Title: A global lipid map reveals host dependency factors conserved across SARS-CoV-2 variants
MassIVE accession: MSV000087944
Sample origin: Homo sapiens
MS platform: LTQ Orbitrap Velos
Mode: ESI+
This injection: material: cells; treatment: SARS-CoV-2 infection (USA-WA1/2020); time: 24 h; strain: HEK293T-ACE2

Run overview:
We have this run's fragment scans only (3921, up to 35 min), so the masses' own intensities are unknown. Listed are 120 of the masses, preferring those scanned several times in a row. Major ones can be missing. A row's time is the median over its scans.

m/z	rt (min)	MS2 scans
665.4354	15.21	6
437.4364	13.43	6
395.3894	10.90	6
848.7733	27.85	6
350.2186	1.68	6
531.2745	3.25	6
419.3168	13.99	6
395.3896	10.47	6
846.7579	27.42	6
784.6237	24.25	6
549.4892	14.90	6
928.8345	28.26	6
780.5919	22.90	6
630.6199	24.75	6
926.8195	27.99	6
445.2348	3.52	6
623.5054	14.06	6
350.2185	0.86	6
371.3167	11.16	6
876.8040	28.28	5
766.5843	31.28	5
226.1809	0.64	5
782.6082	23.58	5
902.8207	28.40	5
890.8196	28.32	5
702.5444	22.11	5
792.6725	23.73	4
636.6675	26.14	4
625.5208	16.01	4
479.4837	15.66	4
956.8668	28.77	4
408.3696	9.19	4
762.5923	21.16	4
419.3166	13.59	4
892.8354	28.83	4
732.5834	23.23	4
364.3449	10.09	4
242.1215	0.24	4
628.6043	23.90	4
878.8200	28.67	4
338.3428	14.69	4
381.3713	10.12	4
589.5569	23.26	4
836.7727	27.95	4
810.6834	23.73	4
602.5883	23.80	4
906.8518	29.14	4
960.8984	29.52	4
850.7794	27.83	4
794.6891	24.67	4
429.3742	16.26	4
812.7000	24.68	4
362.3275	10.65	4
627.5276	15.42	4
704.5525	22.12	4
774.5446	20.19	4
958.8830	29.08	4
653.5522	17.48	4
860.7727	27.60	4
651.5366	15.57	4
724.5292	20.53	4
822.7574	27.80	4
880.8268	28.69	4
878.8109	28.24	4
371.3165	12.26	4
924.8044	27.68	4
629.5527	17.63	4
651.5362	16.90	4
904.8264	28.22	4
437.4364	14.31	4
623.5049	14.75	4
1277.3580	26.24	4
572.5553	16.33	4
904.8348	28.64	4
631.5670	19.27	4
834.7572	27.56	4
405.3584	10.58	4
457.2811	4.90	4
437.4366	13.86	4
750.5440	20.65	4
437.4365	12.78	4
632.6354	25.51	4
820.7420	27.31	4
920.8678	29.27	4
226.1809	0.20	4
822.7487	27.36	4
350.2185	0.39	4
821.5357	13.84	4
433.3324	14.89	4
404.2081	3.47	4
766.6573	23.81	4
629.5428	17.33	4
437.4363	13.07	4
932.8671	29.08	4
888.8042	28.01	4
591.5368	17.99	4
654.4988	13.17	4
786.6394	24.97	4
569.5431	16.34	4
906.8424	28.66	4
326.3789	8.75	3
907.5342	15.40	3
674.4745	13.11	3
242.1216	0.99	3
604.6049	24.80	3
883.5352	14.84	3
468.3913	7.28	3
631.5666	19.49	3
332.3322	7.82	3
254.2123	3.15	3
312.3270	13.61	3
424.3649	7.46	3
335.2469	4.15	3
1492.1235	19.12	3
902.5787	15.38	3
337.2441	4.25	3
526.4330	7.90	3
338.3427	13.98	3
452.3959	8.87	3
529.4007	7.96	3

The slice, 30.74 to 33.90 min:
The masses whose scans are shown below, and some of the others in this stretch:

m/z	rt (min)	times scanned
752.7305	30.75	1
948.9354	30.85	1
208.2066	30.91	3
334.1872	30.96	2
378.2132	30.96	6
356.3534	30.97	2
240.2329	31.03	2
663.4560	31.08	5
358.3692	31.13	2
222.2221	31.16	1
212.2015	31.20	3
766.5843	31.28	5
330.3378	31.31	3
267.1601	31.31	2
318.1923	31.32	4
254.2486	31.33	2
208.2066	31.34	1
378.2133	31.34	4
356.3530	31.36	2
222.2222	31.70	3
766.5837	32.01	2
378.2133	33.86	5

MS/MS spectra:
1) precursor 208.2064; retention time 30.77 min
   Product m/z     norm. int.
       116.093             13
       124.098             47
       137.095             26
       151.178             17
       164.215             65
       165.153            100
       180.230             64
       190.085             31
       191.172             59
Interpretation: Likely formula C14H25N ([M+H]+, ion C14H26N+). Much of the strong signal is not assigned to this ion.

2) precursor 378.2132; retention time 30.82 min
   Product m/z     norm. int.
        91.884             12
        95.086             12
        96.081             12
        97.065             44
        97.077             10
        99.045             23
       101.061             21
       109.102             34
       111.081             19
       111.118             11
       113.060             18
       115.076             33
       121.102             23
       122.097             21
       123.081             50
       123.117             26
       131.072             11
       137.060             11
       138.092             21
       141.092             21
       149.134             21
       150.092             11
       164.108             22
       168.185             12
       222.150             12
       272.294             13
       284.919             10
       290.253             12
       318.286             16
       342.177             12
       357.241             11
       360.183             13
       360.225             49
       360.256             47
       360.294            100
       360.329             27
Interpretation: Tentative composition C17H32NO8+. The call may need more than this one scan.
Peak assignments:
  95.086: C7H11+
  97.065: C6H9O+
  99.045: C5H7O2+
  101.061: C5H9O2+
  109.102: C8H13+
  111.081: C7H11O+
  111.118: C8H15+
  113.060: C6H9O2+
  115.076: C6H11O2+
  121.102: C9H13+
  123.081: C8H11O+
  123.117: C9H15+
  137.060: C8H9O2+
  141.092: C8H13O2+
  149.134: C11H17+
  150.092: C9H12NO+
  164.108: C10H14NO+

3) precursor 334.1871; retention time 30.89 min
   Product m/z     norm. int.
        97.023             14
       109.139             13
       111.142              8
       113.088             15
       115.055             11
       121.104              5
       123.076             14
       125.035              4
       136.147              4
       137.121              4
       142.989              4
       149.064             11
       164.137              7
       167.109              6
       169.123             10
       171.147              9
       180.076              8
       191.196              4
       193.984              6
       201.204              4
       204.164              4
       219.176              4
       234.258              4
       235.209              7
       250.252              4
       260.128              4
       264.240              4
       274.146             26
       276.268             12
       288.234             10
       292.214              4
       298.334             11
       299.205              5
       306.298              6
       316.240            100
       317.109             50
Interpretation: Small ions: 169.123 C10H17O2+, 115.055 C9H7+.

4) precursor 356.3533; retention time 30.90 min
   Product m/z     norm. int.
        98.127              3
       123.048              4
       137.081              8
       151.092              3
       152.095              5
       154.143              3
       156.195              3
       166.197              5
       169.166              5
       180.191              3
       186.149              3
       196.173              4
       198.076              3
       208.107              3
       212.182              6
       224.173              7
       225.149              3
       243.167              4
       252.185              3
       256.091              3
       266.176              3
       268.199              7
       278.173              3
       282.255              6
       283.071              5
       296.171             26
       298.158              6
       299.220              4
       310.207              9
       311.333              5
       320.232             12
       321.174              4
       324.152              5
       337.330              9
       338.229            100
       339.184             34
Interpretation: Tentative composition C22H46NO2+. Much of the strong signal is not assigned to this ion.

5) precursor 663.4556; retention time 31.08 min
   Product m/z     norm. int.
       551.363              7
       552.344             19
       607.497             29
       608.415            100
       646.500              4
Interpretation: Likely Tris(2,4-di-tert-butylphenyl)phosphate, CC(C)(C)c1ccc(OP(=O)(Oc2ccc(C(C)(C)C)cc2C(C)(C)C)Oc2ccc(C(C)(C)C)cc2C(C)(C)C)c(C(C)(C)C)c1 (C42H63O4P, [M+H]+). Likely class: Organic phosphoric acids and derivatives. A better scan would help confirm this.
Chance of each structure for C42H63O4P [M+H]+:
  Tris(2,4-di-tert-butylphenyl)phosphate, CC(C)(C)c1ccc(OP(=O)(Oc2ccc(C(C)(C)C)cc2C(C)(C)C)Oc2ccc(C(C)(C)C)cc2C(C)(C)C)c(C(C)(C)C)c1: 0.77
  other: 0.23

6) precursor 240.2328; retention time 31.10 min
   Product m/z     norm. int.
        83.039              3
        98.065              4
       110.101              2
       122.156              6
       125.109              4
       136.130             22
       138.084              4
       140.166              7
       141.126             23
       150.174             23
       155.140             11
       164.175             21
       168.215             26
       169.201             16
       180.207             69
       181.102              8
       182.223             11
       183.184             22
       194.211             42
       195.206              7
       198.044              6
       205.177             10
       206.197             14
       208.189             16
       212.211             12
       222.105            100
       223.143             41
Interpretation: Tentative composition C15H30NO+. Much of the strong signal is not assigned to this ion.

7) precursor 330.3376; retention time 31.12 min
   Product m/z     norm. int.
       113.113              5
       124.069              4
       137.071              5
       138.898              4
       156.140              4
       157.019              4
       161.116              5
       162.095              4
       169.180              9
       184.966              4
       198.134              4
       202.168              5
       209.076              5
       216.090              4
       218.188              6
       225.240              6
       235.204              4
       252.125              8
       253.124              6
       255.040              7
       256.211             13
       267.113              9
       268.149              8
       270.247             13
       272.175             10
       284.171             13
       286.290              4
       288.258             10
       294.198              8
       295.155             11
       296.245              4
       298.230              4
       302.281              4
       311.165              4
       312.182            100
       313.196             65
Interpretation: Tentative composition C20H44NO2+. Much of the strong signal is not assigned to this ion.

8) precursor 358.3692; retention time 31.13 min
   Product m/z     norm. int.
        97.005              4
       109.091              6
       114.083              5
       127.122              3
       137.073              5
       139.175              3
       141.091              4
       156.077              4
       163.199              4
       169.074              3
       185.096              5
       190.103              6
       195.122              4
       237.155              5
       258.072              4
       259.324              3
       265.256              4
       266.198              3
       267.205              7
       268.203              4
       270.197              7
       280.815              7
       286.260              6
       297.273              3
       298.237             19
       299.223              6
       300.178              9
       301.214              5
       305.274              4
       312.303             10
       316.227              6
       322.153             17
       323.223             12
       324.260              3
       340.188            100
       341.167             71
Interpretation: Tentative composition C22H48NO2+. Much of the strong signal is not assigned to this ion.

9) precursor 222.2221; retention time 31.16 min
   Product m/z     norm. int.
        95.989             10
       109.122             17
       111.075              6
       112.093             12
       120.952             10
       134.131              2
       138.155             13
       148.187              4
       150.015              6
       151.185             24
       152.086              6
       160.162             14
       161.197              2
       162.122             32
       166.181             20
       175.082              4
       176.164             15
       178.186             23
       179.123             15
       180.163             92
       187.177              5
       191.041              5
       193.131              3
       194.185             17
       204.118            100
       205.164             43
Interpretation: Tentative composition C15H28N+. Much of the strong signal is not assigned to this ion.

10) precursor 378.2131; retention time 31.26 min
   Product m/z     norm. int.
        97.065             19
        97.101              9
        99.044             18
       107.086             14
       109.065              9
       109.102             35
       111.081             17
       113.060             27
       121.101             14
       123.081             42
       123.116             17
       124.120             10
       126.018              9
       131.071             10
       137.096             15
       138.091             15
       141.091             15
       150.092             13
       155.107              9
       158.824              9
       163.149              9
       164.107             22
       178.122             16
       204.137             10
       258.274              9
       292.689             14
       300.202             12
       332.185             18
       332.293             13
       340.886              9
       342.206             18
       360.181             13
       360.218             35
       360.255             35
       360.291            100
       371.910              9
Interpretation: Small ions: 164.107 C10H14NO+, 163.149 C12H19+, 150.092 C9H12NO+, 131.071 C6H11O3+, 123.081 C8H11O+, 121.101 C9H13+, 113.060 C6H9O2+, 109.102 C8H13+, 109.065 C7H9O+, 107.086 C8H11+, 99.044 C5H7O2+, 97.101 C7H13+.

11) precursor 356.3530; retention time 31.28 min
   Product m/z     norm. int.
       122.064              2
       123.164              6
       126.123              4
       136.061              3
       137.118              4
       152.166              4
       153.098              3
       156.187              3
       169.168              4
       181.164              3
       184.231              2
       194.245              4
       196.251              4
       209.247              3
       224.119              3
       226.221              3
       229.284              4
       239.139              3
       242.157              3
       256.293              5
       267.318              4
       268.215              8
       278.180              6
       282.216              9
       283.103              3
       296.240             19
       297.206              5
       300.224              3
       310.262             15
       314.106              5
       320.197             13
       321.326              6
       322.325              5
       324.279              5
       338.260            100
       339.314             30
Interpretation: Tentative composition C22H46NO2+. Much of the strong signal is not assigned to this ion.

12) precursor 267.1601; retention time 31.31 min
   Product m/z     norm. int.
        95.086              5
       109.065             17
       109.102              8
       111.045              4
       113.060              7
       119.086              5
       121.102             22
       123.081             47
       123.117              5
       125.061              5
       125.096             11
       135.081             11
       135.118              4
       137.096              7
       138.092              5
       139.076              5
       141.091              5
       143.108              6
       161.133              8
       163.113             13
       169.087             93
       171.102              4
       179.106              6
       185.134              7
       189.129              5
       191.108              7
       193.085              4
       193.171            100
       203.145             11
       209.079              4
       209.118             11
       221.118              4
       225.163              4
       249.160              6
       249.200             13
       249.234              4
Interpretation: Likely formula C15H22O4 ([M+H]+, ion C15H23O4+).
Peak assignments:
  95.086: C7H11+
  109.065: C7H9O+
  109.102: C8H13+
  113.060: C6H9O2+
  119.086: C9H11+
  121.102: C9H13+
  123.081: C8H11O+
  123.117: C9H15+
  125.061: C7H9O2+
  125.096: C8H13O+
  135.081: C9H11O+
  135.118: C10H15+
  137.096: C9H13O+
  139.076: C8H11O2+
  141.091: C8H13O2+
  143.108: C8H15O2+
  161.133: C12H17+
  163.113: C11H15O+
  169.087: C9H13O3+
  171.102: C9H15O3+
  179.106: C11H15O2+
  185.134: C14H17+
  189.129: C13H17O+
  191.108: C12H15O2+
  203.145: C14H19O+
  209.118: C12H17O3+
  221.118: C13H17O3+

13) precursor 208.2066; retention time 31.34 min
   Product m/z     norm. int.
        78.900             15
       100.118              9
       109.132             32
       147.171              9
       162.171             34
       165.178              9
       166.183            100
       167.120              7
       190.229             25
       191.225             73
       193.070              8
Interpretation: Tentative composition C14H26N+. Much of the strong signal is not assigned to this ion.

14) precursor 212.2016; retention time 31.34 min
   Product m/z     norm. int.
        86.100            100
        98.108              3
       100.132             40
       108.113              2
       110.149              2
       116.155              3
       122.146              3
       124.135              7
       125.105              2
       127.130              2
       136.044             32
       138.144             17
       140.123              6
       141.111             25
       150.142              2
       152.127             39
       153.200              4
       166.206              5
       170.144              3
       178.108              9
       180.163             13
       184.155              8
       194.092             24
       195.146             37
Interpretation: Tentative composition C13H26NO+. Much of the strong signal is not assigned to this ion.

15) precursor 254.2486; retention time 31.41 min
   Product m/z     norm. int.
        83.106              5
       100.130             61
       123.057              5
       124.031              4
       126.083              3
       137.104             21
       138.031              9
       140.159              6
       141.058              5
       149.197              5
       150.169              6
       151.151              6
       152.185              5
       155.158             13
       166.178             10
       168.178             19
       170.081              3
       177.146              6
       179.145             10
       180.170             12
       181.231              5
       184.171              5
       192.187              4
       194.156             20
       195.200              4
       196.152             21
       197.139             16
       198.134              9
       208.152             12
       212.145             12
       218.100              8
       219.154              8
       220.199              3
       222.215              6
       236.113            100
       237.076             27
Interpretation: Tentative composition C16H32NO+. Much of the strong signal is not assigned to this ion.

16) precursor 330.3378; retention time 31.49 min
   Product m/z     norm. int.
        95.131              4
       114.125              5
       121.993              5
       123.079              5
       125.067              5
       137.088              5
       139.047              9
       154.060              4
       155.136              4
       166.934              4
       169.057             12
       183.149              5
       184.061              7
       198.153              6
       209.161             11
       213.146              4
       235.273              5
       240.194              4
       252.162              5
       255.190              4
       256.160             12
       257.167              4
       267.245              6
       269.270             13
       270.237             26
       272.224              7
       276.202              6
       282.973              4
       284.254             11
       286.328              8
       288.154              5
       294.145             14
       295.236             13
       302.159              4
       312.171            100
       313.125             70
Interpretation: Tentative composition C20H44NO2+. Much of the strong signal is not assigned to this ion.

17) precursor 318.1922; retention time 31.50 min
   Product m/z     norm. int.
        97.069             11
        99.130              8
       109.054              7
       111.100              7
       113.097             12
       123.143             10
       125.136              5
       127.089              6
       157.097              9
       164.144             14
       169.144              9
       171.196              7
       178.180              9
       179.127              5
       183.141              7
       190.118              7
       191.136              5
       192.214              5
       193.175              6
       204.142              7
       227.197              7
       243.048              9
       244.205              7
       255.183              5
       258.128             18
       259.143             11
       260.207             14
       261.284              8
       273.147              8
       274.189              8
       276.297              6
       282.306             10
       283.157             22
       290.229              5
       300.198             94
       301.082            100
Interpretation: Small ions: 164.144 C11H18N+, 113.097 C7H13O+.

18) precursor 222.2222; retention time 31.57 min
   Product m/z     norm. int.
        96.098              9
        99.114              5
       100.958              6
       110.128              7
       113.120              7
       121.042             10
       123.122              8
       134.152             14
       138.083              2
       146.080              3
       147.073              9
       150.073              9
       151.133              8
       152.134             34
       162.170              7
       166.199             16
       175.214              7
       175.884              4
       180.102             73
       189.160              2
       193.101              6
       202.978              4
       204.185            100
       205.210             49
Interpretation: Tentative composition C15H28N+. Much of the strong signal is not assigned to this ion.

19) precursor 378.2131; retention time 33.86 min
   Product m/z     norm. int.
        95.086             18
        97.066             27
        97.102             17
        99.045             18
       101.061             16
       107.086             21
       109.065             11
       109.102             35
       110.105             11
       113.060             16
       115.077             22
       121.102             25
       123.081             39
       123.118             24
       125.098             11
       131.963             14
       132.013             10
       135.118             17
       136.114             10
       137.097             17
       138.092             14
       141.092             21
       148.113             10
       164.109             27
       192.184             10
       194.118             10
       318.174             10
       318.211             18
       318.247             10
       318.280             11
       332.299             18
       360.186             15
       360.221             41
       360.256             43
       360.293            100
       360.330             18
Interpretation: Tentative composition C17H32NO8+. The call may need more than this one scan.
Chance of each structure for C17H28O8 [M+NH4]+:
  C(OCC(COCC1CO1)(COCC1CO1)COCC1CO1)C1CO1: 0.13
  other: 0.87
Peak assignments:
  95.086: C7H11+
  97.066: C6H9O+
  97.102: C7H13+
  99.045: C5H7O2+
  101.061: C5H9O2+
  107.086: C8H11+
  109.065: C7H9O+
  109.102: C8H13+
  113.060: C6H9O2+
  115.077: C6H11O2+
  121.102: C9H13+
  123.081: C8H11O+
  123.118: C9H15+
  135.118: C10H15+
  137.097: C9H13O+
  141.092: C8H13O2+
  194.118: C11H16NO2+

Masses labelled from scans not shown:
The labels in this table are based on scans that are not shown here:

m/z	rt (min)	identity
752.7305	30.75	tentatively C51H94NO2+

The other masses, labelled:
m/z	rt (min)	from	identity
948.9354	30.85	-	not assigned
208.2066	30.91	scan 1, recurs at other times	probably C14H25N [M+H]+ (the spectrum may be mixed) (perhaps background, or a peak's tail)
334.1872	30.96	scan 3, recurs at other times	not assigned (perhaps background, or a peak's tail)
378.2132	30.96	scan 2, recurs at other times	tentatively C17H32NO8+ (perhaps background, or a peak's tail)
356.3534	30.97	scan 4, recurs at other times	tentatively C22H46NO2+ (the spectrum may be mixed) (perhaps background, or a peak's tail)
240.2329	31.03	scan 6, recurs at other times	tentatively C15H30NO+ (the spectrum may be mixed) (perhaps background, or a peak's tail)
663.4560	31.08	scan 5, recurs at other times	likely Tris(2,4-di-tert-butylphenyl)phosphate, C42H63O4P [M+H]+, usually a lab contaminant (perhaps background, or a peak's tail)
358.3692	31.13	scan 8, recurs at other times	tentatively C22H48NO2+ (the spectrum may be mixed) (perhaps background, or a peak's tail)
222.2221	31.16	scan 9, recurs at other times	tentatively C15H28N+ (the spectrum may be mixed) (perhaps background, or a peak's tail)
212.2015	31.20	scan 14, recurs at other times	tentatively C13H26NO+ (the spectrum may be mixed) (perhaps background, or a peak's tail)
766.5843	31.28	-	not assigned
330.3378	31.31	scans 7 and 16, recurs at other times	tentatively C20H44NO2+ (the spectrum may be mixed) (perhaps background, or a peak's tail)
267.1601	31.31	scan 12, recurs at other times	probably C15H22O4 [M+H]+ (perhaps background, or a peak's tail)
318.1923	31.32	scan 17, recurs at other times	not assigned (perhaps background, or a peak's tail)
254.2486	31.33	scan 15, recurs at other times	tentatively C16H32NO+ (the spectrum may be mixed) (perhaps background, or a peak's tail)
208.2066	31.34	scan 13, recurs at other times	tentatively C14H26N+ (the spectrum may be mixed) (perhaps background, or a peak's tail)
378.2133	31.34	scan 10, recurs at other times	not assigned (perhaps background, or a peak's tail)
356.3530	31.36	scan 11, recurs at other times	tentatively C22H46NO2+ (the spectrum may be mixed) (perhaps background, or a peak's tail)
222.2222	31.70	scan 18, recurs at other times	tentatively C15H28N+ (the spectrum may be mixed) (perhaps background, or a peak's tail)
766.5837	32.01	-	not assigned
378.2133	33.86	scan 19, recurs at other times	tentatively C17H32NO8+ (perhaps background, or a peak's tail)